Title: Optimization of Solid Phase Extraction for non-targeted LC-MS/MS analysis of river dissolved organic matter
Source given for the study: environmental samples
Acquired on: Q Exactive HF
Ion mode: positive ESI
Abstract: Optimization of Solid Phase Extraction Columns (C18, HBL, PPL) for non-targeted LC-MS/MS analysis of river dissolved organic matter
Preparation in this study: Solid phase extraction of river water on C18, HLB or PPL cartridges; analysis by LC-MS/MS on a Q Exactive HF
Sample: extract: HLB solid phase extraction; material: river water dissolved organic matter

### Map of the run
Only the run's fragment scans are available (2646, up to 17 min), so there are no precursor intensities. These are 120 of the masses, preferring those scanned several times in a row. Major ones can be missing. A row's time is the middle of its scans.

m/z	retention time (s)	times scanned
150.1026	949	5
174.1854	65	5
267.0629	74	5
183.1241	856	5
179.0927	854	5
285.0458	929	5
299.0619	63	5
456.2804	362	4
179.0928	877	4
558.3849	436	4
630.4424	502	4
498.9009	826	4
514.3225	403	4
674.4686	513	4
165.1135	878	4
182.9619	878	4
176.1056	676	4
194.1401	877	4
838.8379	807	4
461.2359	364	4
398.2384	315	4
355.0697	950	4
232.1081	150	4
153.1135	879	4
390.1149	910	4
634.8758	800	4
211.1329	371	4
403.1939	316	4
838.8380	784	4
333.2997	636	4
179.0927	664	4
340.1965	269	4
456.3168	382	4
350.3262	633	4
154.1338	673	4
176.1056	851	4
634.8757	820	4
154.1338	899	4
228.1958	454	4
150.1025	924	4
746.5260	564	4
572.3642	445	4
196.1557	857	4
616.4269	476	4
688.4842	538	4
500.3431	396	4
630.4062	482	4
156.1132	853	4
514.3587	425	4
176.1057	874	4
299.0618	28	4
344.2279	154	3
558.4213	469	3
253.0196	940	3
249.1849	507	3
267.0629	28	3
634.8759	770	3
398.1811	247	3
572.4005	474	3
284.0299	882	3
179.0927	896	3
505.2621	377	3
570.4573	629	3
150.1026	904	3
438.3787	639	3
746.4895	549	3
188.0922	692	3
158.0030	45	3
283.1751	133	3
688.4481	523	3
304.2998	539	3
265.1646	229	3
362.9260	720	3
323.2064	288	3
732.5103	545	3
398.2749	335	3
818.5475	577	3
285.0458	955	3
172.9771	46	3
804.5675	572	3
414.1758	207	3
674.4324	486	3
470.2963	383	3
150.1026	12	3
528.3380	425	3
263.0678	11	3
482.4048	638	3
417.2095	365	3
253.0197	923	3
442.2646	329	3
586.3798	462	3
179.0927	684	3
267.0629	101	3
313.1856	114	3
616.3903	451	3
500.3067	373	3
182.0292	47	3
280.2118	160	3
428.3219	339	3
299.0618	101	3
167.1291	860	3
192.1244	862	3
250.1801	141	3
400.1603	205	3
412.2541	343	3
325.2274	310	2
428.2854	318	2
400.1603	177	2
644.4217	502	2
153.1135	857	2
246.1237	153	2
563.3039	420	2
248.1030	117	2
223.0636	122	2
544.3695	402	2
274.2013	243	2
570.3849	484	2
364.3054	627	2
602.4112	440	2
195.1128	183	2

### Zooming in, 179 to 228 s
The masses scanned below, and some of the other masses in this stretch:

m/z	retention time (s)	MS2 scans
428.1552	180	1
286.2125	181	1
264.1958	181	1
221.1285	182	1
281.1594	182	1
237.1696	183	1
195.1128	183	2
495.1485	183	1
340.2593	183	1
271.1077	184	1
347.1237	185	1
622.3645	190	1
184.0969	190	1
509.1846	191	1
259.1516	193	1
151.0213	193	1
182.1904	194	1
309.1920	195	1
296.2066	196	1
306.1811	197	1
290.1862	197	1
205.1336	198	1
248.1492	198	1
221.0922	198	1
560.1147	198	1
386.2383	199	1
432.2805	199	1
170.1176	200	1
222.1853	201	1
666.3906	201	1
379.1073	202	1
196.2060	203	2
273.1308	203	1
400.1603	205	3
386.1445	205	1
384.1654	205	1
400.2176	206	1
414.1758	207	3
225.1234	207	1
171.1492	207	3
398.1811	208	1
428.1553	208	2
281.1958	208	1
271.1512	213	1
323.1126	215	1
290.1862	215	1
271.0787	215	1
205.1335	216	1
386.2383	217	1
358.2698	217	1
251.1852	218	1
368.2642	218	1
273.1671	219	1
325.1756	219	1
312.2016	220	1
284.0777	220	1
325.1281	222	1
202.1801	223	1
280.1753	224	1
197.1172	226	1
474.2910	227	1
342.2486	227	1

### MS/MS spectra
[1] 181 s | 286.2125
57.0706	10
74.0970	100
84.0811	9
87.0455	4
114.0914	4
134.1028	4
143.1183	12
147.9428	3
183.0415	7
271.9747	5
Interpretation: Likely formula C14H27N3O3 ([M+H]+, ion C14H28N3O3+). Confidence 0.71.
Peaks:
  m/z 143.1183 C7H15N2O+
  m/z 84.0811 C5H10N+
  m/z 74.0970 C4H12N+
  m/z 57.0706 C4H9+

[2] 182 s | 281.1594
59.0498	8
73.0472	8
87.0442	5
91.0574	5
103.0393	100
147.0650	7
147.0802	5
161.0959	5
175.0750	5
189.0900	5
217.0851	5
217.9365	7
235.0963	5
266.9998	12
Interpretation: Likely formula C12H24O7 ([M+H]+, ion C12H25O7+). Confidence 0.76.
Peaks:
  m/z 161.0959 C11H13O+
  m/z 147.0802 C10H11O+
  m/z 147.0650 C6H11O4+
  m/z 103.0393 C4H7O3+
  m/z 87.0442 C4H7O2+
  m/z 59.0498 C3H7O+

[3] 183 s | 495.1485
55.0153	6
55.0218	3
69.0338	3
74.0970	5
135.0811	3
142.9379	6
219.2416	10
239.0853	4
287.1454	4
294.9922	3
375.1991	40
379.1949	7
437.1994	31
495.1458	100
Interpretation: Low-mass fragments fit 135.0811 C9H11O+, 69.0338 C4H5O+.

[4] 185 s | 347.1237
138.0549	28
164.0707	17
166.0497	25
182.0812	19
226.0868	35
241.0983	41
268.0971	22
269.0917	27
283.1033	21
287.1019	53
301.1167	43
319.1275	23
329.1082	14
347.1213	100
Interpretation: Neutral losses: C2H4O2 to 287.1019. Low-mass fragments fit 166.0497 C8H8NO3+, 138.0549 C7H8NO2+.

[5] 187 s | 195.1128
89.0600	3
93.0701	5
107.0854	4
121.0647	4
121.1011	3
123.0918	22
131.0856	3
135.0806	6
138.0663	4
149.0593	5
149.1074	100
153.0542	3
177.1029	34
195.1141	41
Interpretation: Composition C10H15N2O2+; not identified further. Confidence 0.97.
Peaks:
  m/z 195.1141 C10H15N2O2+ (precursor)
  m/z 177.1029 C10H13N2O+ loss of H2O
  m/z 149.1074 C9H13N2+ loss of CH2O2
  m/z 149.0593 C9H9O2+ loss of CH6N2
  m/z 135.0806 C9H11O+ loss of CH4N2O
  m/z 123.0918 C7H11N2+ loss of C3H4O2
  m/z 121.0647 C8H9O+ loss of C2H6N2O
  m/z 107.0854 C8H11+ loss of C2H4N2O2
  m/z 93.0701 C7H9+

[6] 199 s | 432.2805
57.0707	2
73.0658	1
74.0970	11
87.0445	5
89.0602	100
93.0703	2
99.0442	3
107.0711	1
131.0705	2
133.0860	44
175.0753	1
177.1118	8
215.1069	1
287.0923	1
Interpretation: Likely Nonaethylene glycol, OCCOCCOCCOCCOCCOCCOCCOCCOCCO (C18H38O10, [M+NH4]+). Confidence 0.86.
Chance of each structure for C18H38O10 [M+NH4]+:
  Nonaethylene glycol, OCCOCCOCCOCCOCCOCCOCCOCCOCCO (86%)
  none of these (14%)
Peaks:
  m/z 177.1118 C8H17O4+
  m/z 133.0860 C6H13O3+
  m/z 89.0602 C4H9O2+
  m/z 87.0445 C4H7O2+

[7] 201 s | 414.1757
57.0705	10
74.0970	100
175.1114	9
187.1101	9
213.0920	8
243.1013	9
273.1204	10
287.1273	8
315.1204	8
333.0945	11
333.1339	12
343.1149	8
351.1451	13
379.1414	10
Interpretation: Tentative composition C19H28NO9+. Confidence 0.65.
Chance of each structure for C19H27NO9 [M+H]+:
  CCN(CC)Cc1c(O)c(OC)c(O)c2c1C(=O)OC1C2OC(CO)C(O)C1O (15%)
  none of these (85%)
Peaks:
  m/z 351.1451 C18H23O7+ loss of CH5NO2
  m/z 333.1339 C18H21O6+
  m/z 287.1273 C17H19O4+
  m/z 273.1204 C12H19NO6+•
  m/z 213.0920 C14H13O2+
  m/z 175.1114 C12H15O+
  m/z 74.0970 C4H12N+
  m/z 57.0705 C4H9+

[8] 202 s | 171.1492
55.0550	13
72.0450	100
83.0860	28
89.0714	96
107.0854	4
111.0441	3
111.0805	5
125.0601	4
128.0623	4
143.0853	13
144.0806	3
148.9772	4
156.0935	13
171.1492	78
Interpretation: Likely formula C9H18N2O ([M+H]+, ion C9H19N2O+). Confidence 0.90.
Chance of each structure for C9H18N2O [M+H]+:
  3-Cyclohexyl-1,1-dimethylurea, CN(C)C(=O)NC1CCCCC1 (37%)
  none of these (63%)
Peaks:
  m/z 171.1492 C9H19N2O+ (precursor)
  m/z 111.0805 C7H11O+ loss of C2H8N2
  m/z 89.0714 C3H9N2O+ loss of C6H10
  m/z 83.0860 C6H11+ loss of C3H8N2O
  m/z 72.0450 C3H6NO+ loss of C6H13N
  m/z 55.0550 C4H7+

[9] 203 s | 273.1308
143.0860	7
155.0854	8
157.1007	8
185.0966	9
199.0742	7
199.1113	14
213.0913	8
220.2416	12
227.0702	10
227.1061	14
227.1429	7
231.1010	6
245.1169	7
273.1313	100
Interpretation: Tentative composition C11H22NaO6+. Another ion of the same compound would help confirm this.

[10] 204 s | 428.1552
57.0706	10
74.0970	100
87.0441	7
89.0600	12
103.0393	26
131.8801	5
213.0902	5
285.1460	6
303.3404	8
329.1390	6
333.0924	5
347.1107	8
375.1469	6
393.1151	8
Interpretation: Low-mass fragments fit 103.0393 C4H7O3+, 89.0600 C4H9O2+, 87.0441 C4H7O2+.

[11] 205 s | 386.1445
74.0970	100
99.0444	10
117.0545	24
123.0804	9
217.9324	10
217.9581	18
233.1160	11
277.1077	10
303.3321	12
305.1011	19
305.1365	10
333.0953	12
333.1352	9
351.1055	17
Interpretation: Tentative composition C17H24NO9+. Confidence 0.59.
Peaks:
  m/z 277.1077 C15H17O5+
  m/z 123.0804 C8H11O+
  m/z 117.0545 C5H9O3+
  m/z 99.0444 C5H7O2+

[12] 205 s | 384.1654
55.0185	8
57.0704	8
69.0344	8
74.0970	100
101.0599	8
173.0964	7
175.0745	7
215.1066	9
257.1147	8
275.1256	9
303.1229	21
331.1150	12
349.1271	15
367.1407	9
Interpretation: Tentative composition C18H26NO8+. Confidence 0.69.
Peaks:
  m/z 303.1229 C17H19O5+
  m/z 215.1066 C14H15O2+
  m/z 173.0964 C12H13O+
  m/z 101.0599 C5H9O2+
  m/z 74.0970 C4H12N+
  m/z 69.0344 C4H5O+
  m/z 57.0704 C4H9+
  m/z 55.0185 C3H3O+

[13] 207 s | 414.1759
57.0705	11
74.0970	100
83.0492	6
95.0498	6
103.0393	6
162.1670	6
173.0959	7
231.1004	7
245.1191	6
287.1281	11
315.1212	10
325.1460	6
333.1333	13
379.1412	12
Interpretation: Composition C19H28NO9+; not identified further. Confidence 0.92.
Peaks:
  m/z 333.1333 C18H21O6+
  m/z 287.1281 C17H19O4+
  m/z 173.0959 C12H13O+
  m/z 103.0393 C4H7O3+
  m/z 95.0498 C6H7O+
  m/z 83.0492 C5H7O+
  m/z 57.0705 C4H9+

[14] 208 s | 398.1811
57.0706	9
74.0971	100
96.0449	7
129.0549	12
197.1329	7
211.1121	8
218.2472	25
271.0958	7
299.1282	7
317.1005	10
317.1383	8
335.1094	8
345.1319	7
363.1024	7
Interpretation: Tentative composition C19H28NO8+. Confidence 0.60.
Peaks:
  m/z 317.1383 C18H21O5+
  m/z 299.1282 C18H19O4+
  m/z 271.0958 C16H15O4+
  m/z 211.1121 C15H15O+
  m/z 197.1329 C15H17+
  m/z 129.0549 C6H9O3+
  m/z 96.0449 C5H6NO+
  m/z 74.0971 C4H12N+
  m/z 57.0706 C4H9+

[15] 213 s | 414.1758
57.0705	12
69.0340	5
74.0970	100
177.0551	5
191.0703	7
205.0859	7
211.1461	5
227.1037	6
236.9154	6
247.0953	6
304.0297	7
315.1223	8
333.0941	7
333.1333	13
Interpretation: Composition C19H28NO9+; not identified further. Confidence 0.92.
Peaks:
  m/z 333.1333 C18H21O6+
  m/z 315.1223 C18H19O5+
  m/z 205.0859 C12H13O3+
  m/z 191.0703 C11H11O3+
  m/z 177.0551 C10H9O3+
  m/z 69.0340 C4H5O+
  m/z 57.0705 C4H9+

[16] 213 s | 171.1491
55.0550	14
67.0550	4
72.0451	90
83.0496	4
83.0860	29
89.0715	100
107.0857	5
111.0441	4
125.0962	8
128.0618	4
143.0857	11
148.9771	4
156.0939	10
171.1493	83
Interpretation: Likely formula C9H18N2O ([M+H]+, ion C9H19N2O+). Confidence 0.93.
Chance of each structure for C9H18N2O [M+H]+:
  3-Cyclohexyl-1,1-dimethylurea, CN(C)C(=O)NC1CCCCC1 (26%)
  none of these (74%)
Peaks:
  m/z 171.1493 C9H19N2O+ (precursor)
  m/z 125.0962 C8H13O+ loss of CH6N2
  m/z 107.0857 C8H11+
  m/z 89.0715 C3H9N2O+ loss of C6H10
  m/z 83.0860 C6H11+ loss of C3H8N2O
  m/z 83.0496 C5H7O+ loss of C4H12N2
  m/z 72.0451 C3H6NO+ loss of C6H13N
  m/z 67.0550 C5H7+
  m/z 55.0550 C4H7+

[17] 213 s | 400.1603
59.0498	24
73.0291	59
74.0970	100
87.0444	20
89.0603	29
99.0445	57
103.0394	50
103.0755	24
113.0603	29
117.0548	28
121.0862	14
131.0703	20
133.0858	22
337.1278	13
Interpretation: Tentative composition C18H26NO9+. Confidence 0.59.
Peaks:
  m/z 337.1278 C17H21O7+ loss of CH5NO2
  m/z 133.0858 C6H13O3+
  m/z 131.0703 C6H11O3+
  m/z 121.0862 C5H13O3+
  m/z 117.0548 C5H9O3+
  m/z 113.0603 C6H9O2+
  m/z 103.0755 C5H11O2+
  m/z 103.0394 C4H7O3+
  m/z 99.0445 C5H7O2+
  m/z 89.0603 C4H9O2+
  m/z 87.0444 C4H7O2+
  m/z 74.0970 C4H12N+
  m/z 73.0291 C3H5O2+
  m/z 59.0498 C3H7O+

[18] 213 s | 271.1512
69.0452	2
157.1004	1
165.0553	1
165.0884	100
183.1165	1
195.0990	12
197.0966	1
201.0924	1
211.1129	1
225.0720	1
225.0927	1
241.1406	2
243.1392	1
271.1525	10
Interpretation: Unknown.

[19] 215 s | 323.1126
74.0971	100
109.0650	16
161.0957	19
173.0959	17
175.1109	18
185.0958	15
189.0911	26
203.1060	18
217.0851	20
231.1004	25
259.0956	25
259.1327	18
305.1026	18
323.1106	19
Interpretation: Tentative composition C16H19O7+. Confidence 0.83.
Peaks:
  m/z 323.1106 C16H19O7+ (precursor)
  m/z 305.1026 C16H17O6+ loss of H2O
  m/z 203.1060 C13H15O2+
  m/z 189.0911 C12H13O2+
  m/z 185.0958 C13H13O+
  m/z 173.0959 C12H13O+
  m/z 161.0957 C11H13O+
  m/z 109.0650 C7H9O+

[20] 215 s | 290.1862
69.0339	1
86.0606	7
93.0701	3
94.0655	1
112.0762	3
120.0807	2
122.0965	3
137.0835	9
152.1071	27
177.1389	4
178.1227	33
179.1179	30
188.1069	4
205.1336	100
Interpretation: Tentative composition C16H24N3O2+. Confidence 0.70.
Peaks:
  m/z 205.1336 C12H17N2O+ loss of C4H7NO
  m/z 179.1179 C10H15N2O+
  m/z 178.1227 C11H16NO+
  m/z 152.1071 C9H14NO+
  m/z 86.0606 C4H8NO+

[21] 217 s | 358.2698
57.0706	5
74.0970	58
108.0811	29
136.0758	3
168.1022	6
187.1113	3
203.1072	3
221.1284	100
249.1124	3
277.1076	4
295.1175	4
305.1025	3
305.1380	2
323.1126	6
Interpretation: Low-mass fragments fit 168.1022 C9H14NO2+, 108.0811 C7H10N+.

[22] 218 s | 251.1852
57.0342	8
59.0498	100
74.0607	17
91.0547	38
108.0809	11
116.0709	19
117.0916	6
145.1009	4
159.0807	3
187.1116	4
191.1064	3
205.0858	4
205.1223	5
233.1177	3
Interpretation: Tentatively Tetrapropylene glycol, CC(O)COC(C)COC(C)COC(C)CO or a related isomer (C12H26O5, [M+H]+). Confidence 0.50.
Chance of each structure for C12H26O5 [M+H]+:
  Tetrapropylene glycol, CC(O)COC(C)COC(C)COC(C)CO (39%)
  none of these (61%)
Peaks:
  m/z 117.0916 C6H13O2+
  m/z 91.0547 C7H7+
  m/z 59.0498 C3H7O+
  m/z 57.0342 C3H5O+

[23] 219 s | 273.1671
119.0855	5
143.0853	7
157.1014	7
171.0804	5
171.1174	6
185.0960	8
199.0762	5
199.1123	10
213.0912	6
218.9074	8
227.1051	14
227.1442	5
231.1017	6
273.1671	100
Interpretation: Elutes with scan 22, and together they fit one molecule, C12H26O5, as [M+H]+ there and [M+Na]+ here. That would make the ion C12H26NaO5+.

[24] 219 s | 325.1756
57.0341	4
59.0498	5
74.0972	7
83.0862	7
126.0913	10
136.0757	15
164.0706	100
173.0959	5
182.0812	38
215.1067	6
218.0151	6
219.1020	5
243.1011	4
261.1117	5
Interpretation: Tentative composition C16H25N2O5+. The call may need more than this one scan. Confidence 0.72.
Peaks:
  m/z 261.1117 C15H17O4+
  m/z 243.1011 C15H15O3+
  m/z 219.1020 C13H15O3+
  m/z 215.1067 C14H15O2+
  m/z 182.0812 C9H12NO3+
  m/z 173.0959 C12H13O+
  m/z 164.0706 C9H10NO2+
  m/z 136.0757 C8H10NO+
  m/z 126.0913 C7H12NO+
  m/z 83.0862 C6H11+
  m/z 74.0972 C4H12N+
  m/z 59.0498 C3H7O+
  m/z 57.0341 C3H5O+

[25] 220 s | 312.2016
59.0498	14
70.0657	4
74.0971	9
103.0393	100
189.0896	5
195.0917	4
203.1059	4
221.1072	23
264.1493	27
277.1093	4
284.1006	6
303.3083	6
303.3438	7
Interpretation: Likely formula C13H26O7 ([M+NH4]+, ion C13H30NO7+). Confidence 0.82.
Peaks:
  m/z 103.0393 C4H7O3+
  m/z 59.0498 C3H7O+

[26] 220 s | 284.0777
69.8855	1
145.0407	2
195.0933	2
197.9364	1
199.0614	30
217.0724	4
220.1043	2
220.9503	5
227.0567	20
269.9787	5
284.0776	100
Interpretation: Likely formula C13H9N5O3 ([M+H]+, ion C13H10N5O3+). Confidence 0.71.
Peaks:
  m/z 284.0776 C13H10N5O3+ (precursor)
  m/z 227.0567 C11H7N4O2+ loss of C2H3NO
  m/z 217.0724 C10H9N4O2+ loss of C3HNO
  m/z 199.0614 C10H7N4O+ loss of C3H3NO2
  m/z 145.0407 C8H5N2O+

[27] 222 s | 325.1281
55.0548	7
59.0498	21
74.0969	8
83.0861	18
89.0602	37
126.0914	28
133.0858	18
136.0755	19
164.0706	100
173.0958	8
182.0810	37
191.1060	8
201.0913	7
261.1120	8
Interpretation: Tentative composition C16H21O7+. Much of the strong signal is not assigned to this ion.

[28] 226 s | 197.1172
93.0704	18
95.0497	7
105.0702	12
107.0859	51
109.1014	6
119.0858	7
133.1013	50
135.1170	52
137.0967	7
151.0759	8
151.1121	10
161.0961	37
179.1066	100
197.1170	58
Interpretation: [M+H]+ of Loliolide (C11H16O3); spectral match. CC12CC(O)CC(C)(C)C1=CC(=O)O2.
Peaks:
  m/z 197.1170 C11H17O3+ (precursor)
  m/z 179.1066 C11H15O2+ loss of H2O
  m/z 161.0961 C11H13O+ loss of 2 H2O
  m/z 151.1121 C10H15O+ loss of CH2O2
  m/z 151.0759 C9H11O2+ loss of C2H6O
  m/z 137.0967 C9H13O+ loss of C2H4O2
  m/z 135.1170 C10H15+ loss of CH2O3
  m/z 133.1013 C10H13+ loss of CH2O2 + H2O
  m/z 119.0858 C9H11+ loss of C2H6O3
  m/z 109.1014 C8H13+ loss of C3H4O3
  m/z 107.0859 C8H11+ loss of C3H6O3
  m/z 105.0702 C8H9+ loss of C3H8O3
  m/z 95.0497 C6H7O+
  m/z 93.0704 C7H9+

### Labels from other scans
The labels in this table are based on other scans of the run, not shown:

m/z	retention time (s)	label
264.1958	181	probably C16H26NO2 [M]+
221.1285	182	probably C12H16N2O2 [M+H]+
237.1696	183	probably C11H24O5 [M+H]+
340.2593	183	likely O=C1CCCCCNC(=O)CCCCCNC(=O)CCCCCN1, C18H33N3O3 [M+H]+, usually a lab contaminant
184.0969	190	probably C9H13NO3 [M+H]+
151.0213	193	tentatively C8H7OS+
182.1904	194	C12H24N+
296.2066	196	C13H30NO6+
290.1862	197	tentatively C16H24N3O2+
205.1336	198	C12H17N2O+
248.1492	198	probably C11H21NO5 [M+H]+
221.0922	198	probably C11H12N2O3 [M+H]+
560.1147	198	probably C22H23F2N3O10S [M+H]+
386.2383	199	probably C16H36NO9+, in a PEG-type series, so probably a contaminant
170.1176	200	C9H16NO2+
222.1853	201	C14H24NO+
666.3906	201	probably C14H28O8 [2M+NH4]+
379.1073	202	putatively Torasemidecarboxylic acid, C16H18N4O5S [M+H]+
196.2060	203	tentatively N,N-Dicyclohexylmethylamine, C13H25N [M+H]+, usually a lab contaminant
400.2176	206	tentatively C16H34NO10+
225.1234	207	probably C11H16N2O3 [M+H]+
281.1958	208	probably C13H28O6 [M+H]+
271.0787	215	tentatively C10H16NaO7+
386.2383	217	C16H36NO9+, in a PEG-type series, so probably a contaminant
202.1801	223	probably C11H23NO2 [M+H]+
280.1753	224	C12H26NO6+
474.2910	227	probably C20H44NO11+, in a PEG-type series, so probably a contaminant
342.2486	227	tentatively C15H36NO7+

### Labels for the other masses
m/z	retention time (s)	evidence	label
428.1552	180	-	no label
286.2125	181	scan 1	probably C14H27N3O3 [M+H]+
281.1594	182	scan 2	probably C12H24O7 [M+H]+
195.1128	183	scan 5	C10H15N2O2+
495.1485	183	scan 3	no label
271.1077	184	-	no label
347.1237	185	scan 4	no label
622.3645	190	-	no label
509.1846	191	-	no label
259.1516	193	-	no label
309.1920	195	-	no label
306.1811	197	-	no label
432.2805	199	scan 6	likely Nonaethylene glycol, C18H38O10 [M+NH4]+, usually a lab contaminant
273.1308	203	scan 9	tentatively C11H22NaO6+
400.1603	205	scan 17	tentatively C18H26NO9+
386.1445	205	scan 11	tentatively C17H24NO9+
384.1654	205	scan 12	tentatively C18H26NO8+
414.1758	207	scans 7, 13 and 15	tentatively C19H28NO9+
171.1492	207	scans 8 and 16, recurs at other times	probably C9H18N2O [M+H]+ (perhaps background, or a peak's tail)
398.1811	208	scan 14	tentatively C19H28NO8+
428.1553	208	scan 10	no label
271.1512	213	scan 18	no label
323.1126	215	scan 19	tentatively C16H19O7+
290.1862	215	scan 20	tentatively C16H24N3O2+
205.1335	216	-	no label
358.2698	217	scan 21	no label
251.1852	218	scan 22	tentatively Tetrapropylene glycol or an isomer, C12H26O5 [M+H]+, usually a lab contaminant
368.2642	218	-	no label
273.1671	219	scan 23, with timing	probably [M+Na]+ of the molecule that gives 251.1852 (tentatively Tetrapropylene glycol or an isomer), usually a lab contaminant
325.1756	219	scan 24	tentatively C16H25N2O5+
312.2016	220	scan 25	probably C13H26O7 [M+NH4]+, in a PEG-type series, so probably a contaminant
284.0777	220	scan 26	probably C13H9N5O3 [M+H]+
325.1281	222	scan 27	tentatively C16H21O7+ (the spectrum may be mixed)
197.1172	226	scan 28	putatively Loliolide, C11H16O3 [M+H]+

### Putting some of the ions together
- At 218 s, 2 masses probably come from one molecule, tentatively Tetrapropylene glycol or an isomer (C12H26O5), usually a lab contaminant: 251.1852 [M+H]+ and 273.1671 [M+Na]+.